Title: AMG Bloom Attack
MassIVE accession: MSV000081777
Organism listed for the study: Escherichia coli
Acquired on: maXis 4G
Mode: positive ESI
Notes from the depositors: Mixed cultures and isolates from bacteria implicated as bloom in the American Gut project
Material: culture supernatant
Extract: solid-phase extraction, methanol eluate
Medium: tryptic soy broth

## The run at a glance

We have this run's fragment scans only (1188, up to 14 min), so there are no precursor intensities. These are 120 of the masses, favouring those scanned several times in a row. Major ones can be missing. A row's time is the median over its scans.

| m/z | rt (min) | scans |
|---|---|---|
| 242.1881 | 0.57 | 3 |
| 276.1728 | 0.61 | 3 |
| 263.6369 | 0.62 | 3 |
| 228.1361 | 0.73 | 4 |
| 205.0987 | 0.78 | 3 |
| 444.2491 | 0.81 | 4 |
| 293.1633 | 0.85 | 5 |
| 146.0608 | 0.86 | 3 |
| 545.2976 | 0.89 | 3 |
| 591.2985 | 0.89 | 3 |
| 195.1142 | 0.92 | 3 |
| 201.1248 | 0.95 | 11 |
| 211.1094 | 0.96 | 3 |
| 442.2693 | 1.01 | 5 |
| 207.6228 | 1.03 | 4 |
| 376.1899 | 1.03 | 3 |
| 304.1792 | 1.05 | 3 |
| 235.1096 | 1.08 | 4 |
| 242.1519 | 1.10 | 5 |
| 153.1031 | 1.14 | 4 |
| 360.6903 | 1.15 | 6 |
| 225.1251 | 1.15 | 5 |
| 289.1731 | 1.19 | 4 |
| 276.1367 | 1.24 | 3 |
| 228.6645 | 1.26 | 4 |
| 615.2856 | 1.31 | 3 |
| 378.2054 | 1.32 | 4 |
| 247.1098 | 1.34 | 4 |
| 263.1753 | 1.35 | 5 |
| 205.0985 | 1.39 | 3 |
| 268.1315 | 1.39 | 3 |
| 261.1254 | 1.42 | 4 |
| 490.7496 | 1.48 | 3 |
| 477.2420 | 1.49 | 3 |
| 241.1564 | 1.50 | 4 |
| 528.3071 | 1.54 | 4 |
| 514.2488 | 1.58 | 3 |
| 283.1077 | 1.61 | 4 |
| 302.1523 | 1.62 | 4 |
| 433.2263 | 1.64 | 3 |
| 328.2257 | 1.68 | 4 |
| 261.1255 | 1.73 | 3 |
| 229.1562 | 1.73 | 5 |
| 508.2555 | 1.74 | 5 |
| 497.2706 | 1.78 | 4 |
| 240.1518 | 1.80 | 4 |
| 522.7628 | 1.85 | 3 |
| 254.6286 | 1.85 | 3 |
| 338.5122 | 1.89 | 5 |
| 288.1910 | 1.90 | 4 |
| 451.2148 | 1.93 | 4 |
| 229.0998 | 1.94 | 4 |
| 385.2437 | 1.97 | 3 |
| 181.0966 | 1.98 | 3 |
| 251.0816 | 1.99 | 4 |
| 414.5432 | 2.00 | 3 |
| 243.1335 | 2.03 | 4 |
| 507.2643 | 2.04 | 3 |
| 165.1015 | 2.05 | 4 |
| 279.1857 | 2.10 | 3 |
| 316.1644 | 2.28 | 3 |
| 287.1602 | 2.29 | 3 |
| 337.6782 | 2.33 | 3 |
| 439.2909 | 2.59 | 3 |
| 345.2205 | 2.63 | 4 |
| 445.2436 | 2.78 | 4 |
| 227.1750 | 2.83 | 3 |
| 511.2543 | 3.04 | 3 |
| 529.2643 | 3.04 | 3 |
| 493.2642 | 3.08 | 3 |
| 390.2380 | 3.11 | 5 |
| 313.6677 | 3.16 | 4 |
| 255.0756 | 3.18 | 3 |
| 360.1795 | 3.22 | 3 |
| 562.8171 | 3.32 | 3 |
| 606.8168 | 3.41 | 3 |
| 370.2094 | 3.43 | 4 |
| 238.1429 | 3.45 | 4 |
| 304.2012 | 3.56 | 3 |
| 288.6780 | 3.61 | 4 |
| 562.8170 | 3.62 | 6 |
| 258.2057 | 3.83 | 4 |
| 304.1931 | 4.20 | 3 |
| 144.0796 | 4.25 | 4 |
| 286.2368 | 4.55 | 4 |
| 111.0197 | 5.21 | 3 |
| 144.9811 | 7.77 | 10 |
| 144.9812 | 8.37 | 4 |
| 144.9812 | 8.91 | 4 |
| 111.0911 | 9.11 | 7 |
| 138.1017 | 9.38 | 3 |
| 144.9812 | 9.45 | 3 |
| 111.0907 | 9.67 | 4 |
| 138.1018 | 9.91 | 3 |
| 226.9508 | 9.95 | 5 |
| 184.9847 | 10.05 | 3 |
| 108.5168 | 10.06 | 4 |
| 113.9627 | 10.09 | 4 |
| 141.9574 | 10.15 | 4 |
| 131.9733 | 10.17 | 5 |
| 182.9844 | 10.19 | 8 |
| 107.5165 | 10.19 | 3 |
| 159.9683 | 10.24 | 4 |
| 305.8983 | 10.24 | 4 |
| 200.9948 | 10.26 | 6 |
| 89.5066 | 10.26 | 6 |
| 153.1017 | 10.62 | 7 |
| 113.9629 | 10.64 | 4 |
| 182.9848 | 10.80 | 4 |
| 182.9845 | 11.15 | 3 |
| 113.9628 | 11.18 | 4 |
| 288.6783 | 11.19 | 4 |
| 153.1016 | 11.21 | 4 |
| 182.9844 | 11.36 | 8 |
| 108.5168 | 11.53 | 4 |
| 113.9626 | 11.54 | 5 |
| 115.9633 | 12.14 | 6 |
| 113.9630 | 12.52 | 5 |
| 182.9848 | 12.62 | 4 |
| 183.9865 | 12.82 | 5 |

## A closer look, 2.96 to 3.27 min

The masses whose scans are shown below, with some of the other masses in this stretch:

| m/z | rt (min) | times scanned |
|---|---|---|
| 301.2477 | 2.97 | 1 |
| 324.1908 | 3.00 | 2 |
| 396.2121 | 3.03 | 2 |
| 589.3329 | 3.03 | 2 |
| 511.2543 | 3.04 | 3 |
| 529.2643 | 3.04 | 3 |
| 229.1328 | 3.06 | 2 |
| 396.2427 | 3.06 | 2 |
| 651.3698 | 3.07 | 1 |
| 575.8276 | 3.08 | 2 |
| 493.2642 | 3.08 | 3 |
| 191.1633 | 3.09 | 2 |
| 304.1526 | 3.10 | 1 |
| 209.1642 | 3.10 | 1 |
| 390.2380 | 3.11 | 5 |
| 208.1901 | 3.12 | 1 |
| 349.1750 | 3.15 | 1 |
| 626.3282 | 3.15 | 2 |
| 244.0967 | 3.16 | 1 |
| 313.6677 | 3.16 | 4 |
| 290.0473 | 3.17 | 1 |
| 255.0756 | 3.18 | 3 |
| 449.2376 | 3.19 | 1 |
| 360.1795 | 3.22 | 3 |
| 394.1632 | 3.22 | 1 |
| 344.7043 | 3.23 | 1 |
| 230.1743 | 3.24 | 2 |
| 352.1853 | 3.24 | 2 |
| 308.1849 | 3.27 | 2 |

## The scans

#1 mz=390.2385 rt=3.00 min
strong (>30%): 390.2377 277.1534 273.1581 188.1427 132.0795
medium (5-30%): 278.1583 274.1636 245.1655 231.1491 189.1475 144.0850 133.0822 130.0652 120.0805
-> Ion formula probably C21H32N3O4+.
Peak assignments:
  120.0805 = C8H10N+
  130.0652 = C9H8N+
  132.0795 = C9H10N+
  188.1427 = C13H18N+
  231.1491 = C14H19N2O+
  245.1655 = C15H21N2O+
  273.1581 = C16H21N2O2+
  277.1534 = C15H21N2O3+
  390.2377 = precursor

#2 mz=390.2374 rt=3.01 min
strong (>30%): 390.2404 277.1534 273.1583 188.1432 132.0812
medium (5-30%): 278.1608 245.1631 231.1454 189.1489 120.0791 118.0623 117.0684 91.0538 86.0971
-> Ion formula probably C21H32N3O4+.
Peak assignments:
  86.0971 = C5H12N+
  91.0538 = C7H7+
  117.0684 = C9H9+
  120.0791 = C8H10N+
  132.0812 = C9H10N+
  188.1432 = C13H18N+
  245.1631 = C15H21N2O+
  273.1583 = C16H21N2O2+
  277.1534 = C15H21N2O3+
  390.2404 = precursor

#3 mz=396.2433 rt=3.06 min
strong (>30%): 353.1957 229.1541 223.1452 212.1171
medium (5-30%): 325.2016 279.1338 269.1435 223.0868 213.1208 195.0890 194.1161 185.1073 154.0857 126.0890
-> No annotation.

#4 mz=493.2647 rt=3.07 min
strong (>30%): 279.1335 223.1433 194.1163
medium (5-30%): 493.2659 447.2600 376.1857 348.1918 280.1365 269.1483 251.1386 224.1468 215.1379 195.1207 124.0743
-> Likely formula C24H36N4O7 ([M+H]+, ion C24H37N4O7+).
Peak assignments:
  124.0743 = C7H10NO+
  194.1163 = C11H16NO2+
  215.1379 = C10H19N2O3+
  223.1433 = C12H19N2O2+
  251.1386 = C13H19N2O3+
  269.1483 = C13H21N2O4+
  279.1335 = C14H19N2O4+
  376.1857 = C19H26N3O5+
  447.2600 = C23H35N4O5+ loss of CH2O2
  493.2659 = precursor

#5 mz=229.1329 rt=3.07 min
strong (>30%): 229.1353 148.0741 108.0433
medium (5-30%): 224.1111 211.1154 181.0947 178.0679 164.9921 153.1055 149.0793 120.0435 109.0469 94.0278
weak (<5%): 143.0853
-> Ion formula probably C14H17N2O+. This scan alone may not settle the call.
Peak assignments:
  94.0278 = C5H4NO+
  108.0433 = C6H6NO+
  120.0435 = C7H6NO+
  143.0853 = C11H11+ loss of C3H6N2O
  148.0741 = C9H10NO+ loss of C5H7N
  229.1353 = precursor

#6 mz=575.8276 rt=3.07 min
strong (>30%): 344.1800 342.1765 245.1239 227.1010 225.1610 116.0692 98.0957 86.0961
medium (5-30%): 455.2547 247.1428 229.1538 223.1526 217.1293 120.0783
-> Low-mass fragments fit 116.0692 C5H10NO2+, 98.0957 C6H12N+, 86.0961 C5H12N+.

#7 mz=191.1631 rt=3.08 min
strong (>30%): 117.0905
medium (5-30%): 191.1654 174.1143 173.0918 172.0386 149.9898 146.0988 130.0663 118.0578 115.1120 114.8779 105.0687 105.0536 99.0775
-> Likely formula C10H22O3 ([M+H]+, ion C10H23O3+). Likely class: Organooxygen compounds. This scan alone may not settle the call.
Candidates for C10H22O3 [M+H]+, with the chance of each:
  1-(1-butoxypropan-2-yloxy)propan-2-ol, CCCCOCC(C)OCC(C)O (0.20)
  not listed (0.80)
Peak assignments:
  105.0536 = C4H9O3+ loss of C6H14
  115.1120 = C7H15O+ loss of C3H8O2
  117.0905 = C6H13O2+ loss of C4H10O
  191.1654 = precursor

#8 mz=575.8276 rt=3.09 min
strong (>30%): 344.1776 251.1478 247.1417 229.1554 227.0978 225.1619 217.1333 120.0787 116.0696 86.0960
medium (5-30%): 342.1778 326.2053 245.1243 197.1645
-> Low-mass fragments fit 116.0696 C5H10NO2+, 86.0960 C5H12N+.

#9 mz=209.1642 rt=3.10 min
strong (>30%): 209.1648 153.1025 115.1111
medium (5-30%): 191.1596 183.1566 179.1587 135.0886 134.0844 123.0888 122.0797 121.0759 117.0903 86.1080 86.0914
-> Likely formula C12H20N2O ([M+H]+, ion C12H21N2O+). This scan alone may not settle the call.
Candidates for C12H20N2O [M+H]+, with the chance of each:
  [4-[butyl(methyl)amino]-6-methyl-3-pyridinyl]methanol, CCCCN(C)c1cc(C)ncc1CO (0.09)
  Cc1cc(N(C)CC(C)C)c(CO)cn1 (0.09)
  not listed (0.82)
Peak assignments:
  115.1111 = C7H15O+ loss of C5H6N2
  121.0759 = C7H9N2+ loss of C5H12O
  153.1025 = C8H13N2O+ loss of C4H8
  209.1648 = precursor

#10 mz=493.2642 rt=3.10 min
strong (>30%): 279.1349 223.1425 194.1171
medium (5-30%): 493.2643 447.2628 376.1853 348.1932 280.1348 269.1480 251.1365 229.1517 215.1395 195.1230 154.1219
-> Likely formula C24H36N4O7 ([M+H]+, ion C24H37N4O7+).
Peak assignments:
  154.1219 = C9H16NO+
  194.1171 = C11H16NO2+
  215.1395 = C10H19N2O3+
  223.1425 = C12H19N2O2+
  229.1517 = C11H21N2O3+
  269.1480 = C13H21N2O4+
  279.1349 = C14H19N2O4+
  376.1853 = C19H26N3O5+
  447.2628 = C23H35N4O5+ loss of CH2O2
  493.2643 = precursor

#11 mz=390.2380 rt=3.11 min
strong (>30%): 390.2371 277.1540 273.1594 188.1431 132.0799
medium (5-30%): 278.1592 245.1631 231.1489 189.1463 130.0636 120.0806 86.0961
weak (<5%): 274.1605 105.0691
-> Ion formula probably C21H32N3O4+.
Peak assignments:
  86.0961 = C5H12N+
  105.0691 = C8H9+
  120.0806 = C8H10N+
  130.0636 = C9H8N+
  132.0799 = C9H10N+
  188.1431 = C13H18N+
  231.1489 = C14H19N2O+
  245.1631 = C15H21N2O+
  273.1594 = C16H21N2O2+
  277.1540 = C15H21N2O3+
  390.2371 = precursor

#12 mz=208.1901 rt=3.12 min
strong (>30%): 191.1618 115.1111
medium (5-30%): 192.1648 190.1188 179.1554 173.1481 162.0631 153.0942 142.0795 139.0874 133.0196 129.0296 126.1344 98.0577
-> Comes out with scan 7, and the two masses fit one molecule, C10H22O3, as [M+H]+ there and [M+NH4]+ here. So this ion is probably C10H26NO3+.
Candidates for C10H22O3 [M+NH4]+, with the chance of each:
  1-(1-butoxypropan-2-yloxy)propan-2-ol, CCCCOCC(C)OCC(C)O (0.12)
  not listed (0.88)
Peak assignments:
  115.1111 = C7H15O+
  191.1618 = C10H23O3+ loss of NH3

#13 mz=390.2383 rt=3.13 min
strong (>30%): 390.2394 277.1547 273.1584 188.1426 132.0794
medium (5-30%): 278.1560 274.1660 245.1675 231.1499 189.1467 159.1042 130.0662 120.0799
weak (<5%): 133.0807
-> Ion formula probably C21H32N3O4+.
Peak assignments:
  120.0799 = C8H10N+
  130.0662 = C9H8N+
  132.0794 = C9H10N+
  188.1426 = C13H18N+
  231.1499 = C14H19N2O+
  273.1584 = C16H21N2O2+
  277.1547 = C15H21N2O3+
  390.2394 = precursor

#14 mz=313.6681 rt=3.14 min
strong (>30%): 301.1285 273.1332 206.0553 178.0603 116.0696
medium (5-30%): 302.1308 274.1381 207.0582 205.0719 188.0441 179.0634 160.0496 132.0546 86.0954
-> Low-mass fragments fit 86.0954 C5H12N+.

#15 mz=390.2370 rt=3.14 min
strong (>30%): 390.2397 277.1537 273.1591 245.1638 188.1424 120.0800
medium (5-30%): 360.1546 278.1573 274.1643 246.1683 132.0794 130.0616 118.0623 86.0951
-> Ion formula probably C21H32N3O4+.
Peak assignments:
  86.0951 = C5H12N+
  120.0800 = C8H10N+
  130.0616 = C4H8N3O2+
  132.0794 = C9H10N+
  188.1424 = C13H18N+
  245.1638 = C15H21N2O+
  273.1591 = C16H21N2O2+
  277.1537 = C15H21N2O3+
  390.2397 = precursor

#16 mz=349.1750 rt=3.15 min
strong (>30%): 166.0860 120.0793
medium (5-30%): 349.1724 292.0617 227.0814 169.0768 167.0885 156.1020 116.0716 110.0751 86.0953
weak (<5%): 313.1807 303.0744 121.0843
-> Likely formula C18H24N2O5 ([M+H]+, ion C18H25N2O5+). Likely class: Carboxylic acids and derivatives.
Peak assignments:
  86.0953 = C5H12N+
  116.0716 = C5H10NO2+
  120.0793 = C8H10N+
  156.1020 = C8H14NO2+
  166.0860 = C9H12NO2+
  169.0768 = C11H9N2+
  349.1724 = precursor

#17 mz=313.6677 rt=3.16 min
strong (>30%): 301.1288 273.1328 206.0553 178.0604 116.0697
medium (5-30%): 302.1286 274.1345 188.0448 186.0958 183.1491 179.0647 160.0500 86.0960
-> Low-mass fragments fit 86.0960 C5H12N+.

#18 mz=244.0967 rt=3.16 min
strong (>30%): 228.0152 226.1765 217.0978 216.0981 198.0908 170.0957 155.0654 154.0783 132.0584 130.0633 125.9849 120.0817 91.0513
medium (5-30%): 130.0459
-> Ion formula probably C14H14NO3+.

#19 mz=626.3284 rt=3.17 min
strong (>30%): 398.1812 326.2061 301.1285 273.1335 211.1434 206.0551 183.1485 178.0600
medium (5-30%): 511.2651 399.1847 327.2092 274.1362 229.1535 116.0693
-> Likely formula C31H43N7O7 ([M+H]+, ion C31H44N7O7+). Likely class: Carboxylic acids and derivatives.
Peak assignments:
  116.0693 = C5H10NO2+
  178.0600 = C8H8N3O2+
  183.1485 = C10H19N2O+
  206.0551 = C9H8N3O3+
  211.1434 = C11H19N2O2+
  229.1535 = C11H21N2O3+

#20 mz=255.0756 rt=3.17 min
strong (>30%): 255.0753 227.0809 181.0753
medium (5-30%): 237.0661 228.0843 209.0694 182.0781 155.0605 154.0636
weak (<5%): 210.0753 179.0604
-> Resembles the [M+H]+ spectrum of 11-Hydroxycanthin-6-one (O=c1cccc2c1c1cc[nH]c3ccc(=O)n2c31, m/z 237.0659); the precursor differs by +H2O. Ion formula C14H11N2O3+. Probably water added: a hydrated form, or a less dehydrated ion of the same compound; the site is not known. The scaffold is a hypothesis.
Peak assignments:
  154.0636 = C11H8N+
  155.0605 = C10H7N2+
  179.0604 = C12H7N2+ loss of C2H4O3
  181.0753 = C12H9N2+ loss of C2H2O3
  209.0694 = C13H9N2O+ loss of CH2O2
  227.0809 = C13H11N2O2+ loss of CO
  237.0661 = C14H9N2O2+ loss of H2O
  255.0753 = precursor

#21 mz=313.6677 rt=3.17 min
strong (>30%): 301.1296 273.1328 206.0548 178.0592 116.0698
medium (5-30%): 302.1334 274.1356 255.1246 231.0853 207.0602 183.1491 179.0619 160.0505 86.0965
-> Low-mass fragments fit 86.0965 C5H12N+.

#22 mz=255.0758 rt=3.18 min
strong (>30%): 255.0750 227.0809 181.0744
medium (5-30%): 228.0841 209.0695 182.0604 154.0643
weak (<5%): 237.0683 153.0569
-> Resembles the [M+H]+ spectrum of 11-Hydroxycanthin-6-one (O=c1cccc2c1c1cc[nH]c3ccc(=O)n2c31, m/z 237.0659); the precursor differs by +H2O. Ion formula C14H11N2O3+. Treat the relationship as a lead only.
Peak assignments:
  154.0643 = C11H8N+
  181.0744 = C12H9N2+ loss of C2H2O3
  182.0604 = C12H8NO+ loss of C2H3NO2
  209.0695 = C13H9N2O+ loss of CH2O2
  227.0809 = C13H11N2O2+ loss of CO
  255.0750 = precursor

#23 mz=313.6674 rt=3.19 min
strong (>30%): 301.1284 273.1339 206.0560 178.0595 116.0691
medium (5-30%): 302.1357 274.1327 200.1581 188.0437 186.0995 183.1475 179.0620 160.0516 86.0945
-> Low-mass fragments fit 86.0945 C5H12N+.

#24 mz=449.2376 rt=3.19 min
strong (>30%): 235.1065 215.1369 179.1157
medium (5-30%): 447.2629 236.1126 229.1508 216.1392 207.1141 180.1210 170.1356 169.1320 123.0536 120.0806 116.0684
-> Likely formula C22H32N4O6 ([M+H]+, ion C22H33N4O6+).
Peak assignments:
  120.0806 = C8H10N+
  123.0536 = C6H7N2O+
  169.1320 = C9H17N2O+
  179.1157 = C10H15N2O+
  215.1369 = C10H19N2O3+
  235.1065 = C12H15N2O3+

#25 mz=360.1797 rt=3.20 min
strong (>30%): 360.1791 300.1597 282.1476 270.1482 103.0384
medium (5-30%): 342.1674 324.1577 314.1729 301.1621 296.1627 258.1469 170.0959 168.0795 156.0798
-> Likely formula C20H25NO5 ([M+H]+, ion C20H26NO5+).
Peak assignments:
  103.0384 = C4H7O3+
  156.0798 = C11H10N+
  168.0795 = C12H10N+
  170.0959 = C12H12N+
  258.1469 = C16H20NO2+
  270.1482 = C17H20NO2+ loss of C3H6O3
  282.1476 = C18H20NO2+ loss of C2H6O3
  296.1627 = C19H22NO2+ loss of CH2O2 + H2O
  300.1597 = C18H22NO3+ loss of C2H4O2
  314.1729 = C19H24NO3+ loss of CH2O2
  324.1577 = C20H22NO3+ loss of 2 H2O
  342.1674 = C20H24NO4+ loss of H2O

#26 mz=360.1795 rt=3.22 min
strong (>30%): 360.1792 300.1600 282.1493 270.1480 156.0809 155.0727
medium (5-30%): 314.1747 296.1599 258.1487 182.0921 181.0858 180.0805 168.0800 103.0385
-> Likely formula C20H25NO5 ([M+H]+, ion C20H26NO5+).
Peak assignments:
  103.0385 = C4H7O3+
  156.0809 = C11H10N+
  168.0800 = C12H10N+
  180.0805 = C13H10N+
  181.0858 = C10H13O3+
  258.1487 = C16H20NO2+
  270.1480 = C17H20NO2+ loss of C3H6O3
  282.1493 = C18H20NO2+ loss of C2H6O3
  300.1600 = C18H22NO3+ loss of C2H4O2
  314.1747 = C19H24NO3+ loss of CH2O2
  360.1792 = precursor

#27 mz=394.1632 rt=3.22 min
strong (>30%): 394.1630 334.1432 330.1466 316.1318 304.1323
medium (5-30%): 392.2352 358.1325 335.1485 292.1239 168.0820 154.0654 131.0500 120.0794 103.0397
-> Ion formula probably C23H24NO5+. This scan alone may not settle the call.
Peak assignments:
  103.0397 = C4H7O3+
  120.0794 = C8H10N+
  131.0500 = C9H7O+
  154.0654 = C11H8N+
  168.0820 = C12H10N+
  304.1323 = C20H18NO2+ loss of C3H6O3
  316.1318 = C21H18NO2+ loss of C2H6O3
  330.1466 = C22H20NO2+ loss of CH2O2 + H2O
  334.1432 = C21H20NO3+ loss of C2H4O2
  394.1630 = precursor

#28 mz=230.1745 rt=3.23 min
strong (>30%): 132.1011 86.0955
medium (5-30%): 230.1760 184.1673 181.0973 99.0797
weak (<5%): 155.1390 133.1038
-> Likely formula C12H23NO3 ([M+H]+, ion C12H24NO3+). Likely class: Carboxylic acids and derivatives.
Peak assignments:
  86.0955 = C5H12N+
  99.0797 = C6H11O+
  132.1011 = C6H14NO2+ loss of C6H10O
  184.1673 = C11H22NO+ loss of CH2O2
  230.1760 = precursor

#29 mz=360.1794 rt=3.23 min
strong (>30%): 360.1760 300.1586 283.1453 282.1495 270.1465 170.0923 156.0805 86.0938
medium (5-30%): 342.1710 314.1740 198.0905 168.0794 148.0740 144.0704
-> Ion formula probably C20H26NO5+.
Peak assignments:
  148.0740 = C9H10NO+
  156.0805 = C11H10N+
  168.0794 = C12H10N+
  198.0905 = C13H12NO+
  270.1465 = C17H20NO2+ loss of C3H6O3
  282.1495 = C18H20NO2+ loss of C2H6O3
  300.1586 = C18H22NO3+ loss of C2H4O2
  314.1740 = C19H24NO3+ loss of CH2O2
  342.1710 = C20H24NO4+ loss of H2O

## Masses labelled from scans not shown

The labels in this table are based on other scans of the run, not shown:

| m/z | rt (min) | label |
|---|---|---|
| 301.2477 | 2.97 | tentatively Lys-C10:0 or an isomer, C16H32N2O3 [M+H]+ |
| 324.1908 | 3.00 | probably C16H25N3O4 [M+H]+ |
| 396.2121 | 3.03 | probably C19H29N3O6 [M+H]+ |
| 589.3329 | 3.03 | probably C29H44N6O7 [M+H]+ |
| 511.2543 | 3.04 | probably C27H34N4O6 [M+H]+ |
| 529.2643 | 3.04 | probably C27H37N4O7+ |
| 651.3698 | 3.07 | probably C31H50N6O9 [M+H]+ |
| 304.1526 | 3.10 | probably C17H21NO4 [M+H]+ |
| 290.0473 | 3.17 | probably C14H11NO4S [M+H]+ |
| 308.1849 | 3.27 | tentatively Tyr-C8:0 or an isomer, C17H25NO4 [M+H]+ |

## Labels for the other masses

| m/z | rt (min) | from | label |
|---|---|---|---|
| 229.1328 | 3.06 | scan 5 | tentatively C14H17N2O+ |
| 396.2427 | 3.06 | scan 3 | no label |
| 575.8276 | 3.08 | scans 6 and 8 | no label |
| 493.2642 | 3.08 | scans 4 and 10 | probably C24H36N4O7 [M+H]+ |
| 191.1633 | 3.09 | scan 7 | probably C10H22O3 [M+H]+ |
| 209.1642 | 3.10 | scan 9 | probably C12H20N2O [M+H]+ |
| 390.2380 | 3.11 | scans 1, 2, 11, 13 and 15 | tentatively C21H32N3O4+ |
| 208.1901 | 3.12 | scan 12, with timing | probably [M+NH4]+ of the molecule that gives 191.1633 (C10H22O3) |
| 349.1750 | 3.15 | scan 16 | probably C18H24N2O5 [M+H]+ |
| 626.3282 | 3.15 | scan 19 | probably C31H43N7O7 [M+H]+ |
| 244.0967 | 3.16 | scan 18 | tentatively C14H14NO3+ |
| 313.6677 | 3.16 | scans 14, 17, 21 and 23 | no label |
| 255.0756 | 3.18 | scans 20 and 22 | C14H11N2O3+ |
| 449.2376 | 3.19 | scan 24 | probably C22H32N4O6 [M+H]+ |
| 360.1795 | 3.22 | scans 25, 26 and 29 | probably C20H25NO5 [M+H]+ |
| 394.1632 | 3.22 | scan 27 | tentatively C23H24NO5+ |
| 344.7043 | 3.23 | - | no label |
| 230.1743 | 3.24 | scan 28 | probably C12H23NO3 [M+H]+ |
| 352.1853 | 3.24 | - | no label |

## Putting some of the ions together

- At 3.09 min, 2 masses probably come from one molecule, C10H22O3: 191.1633 [M+H]+ and 208.1901 [M+NH4]+.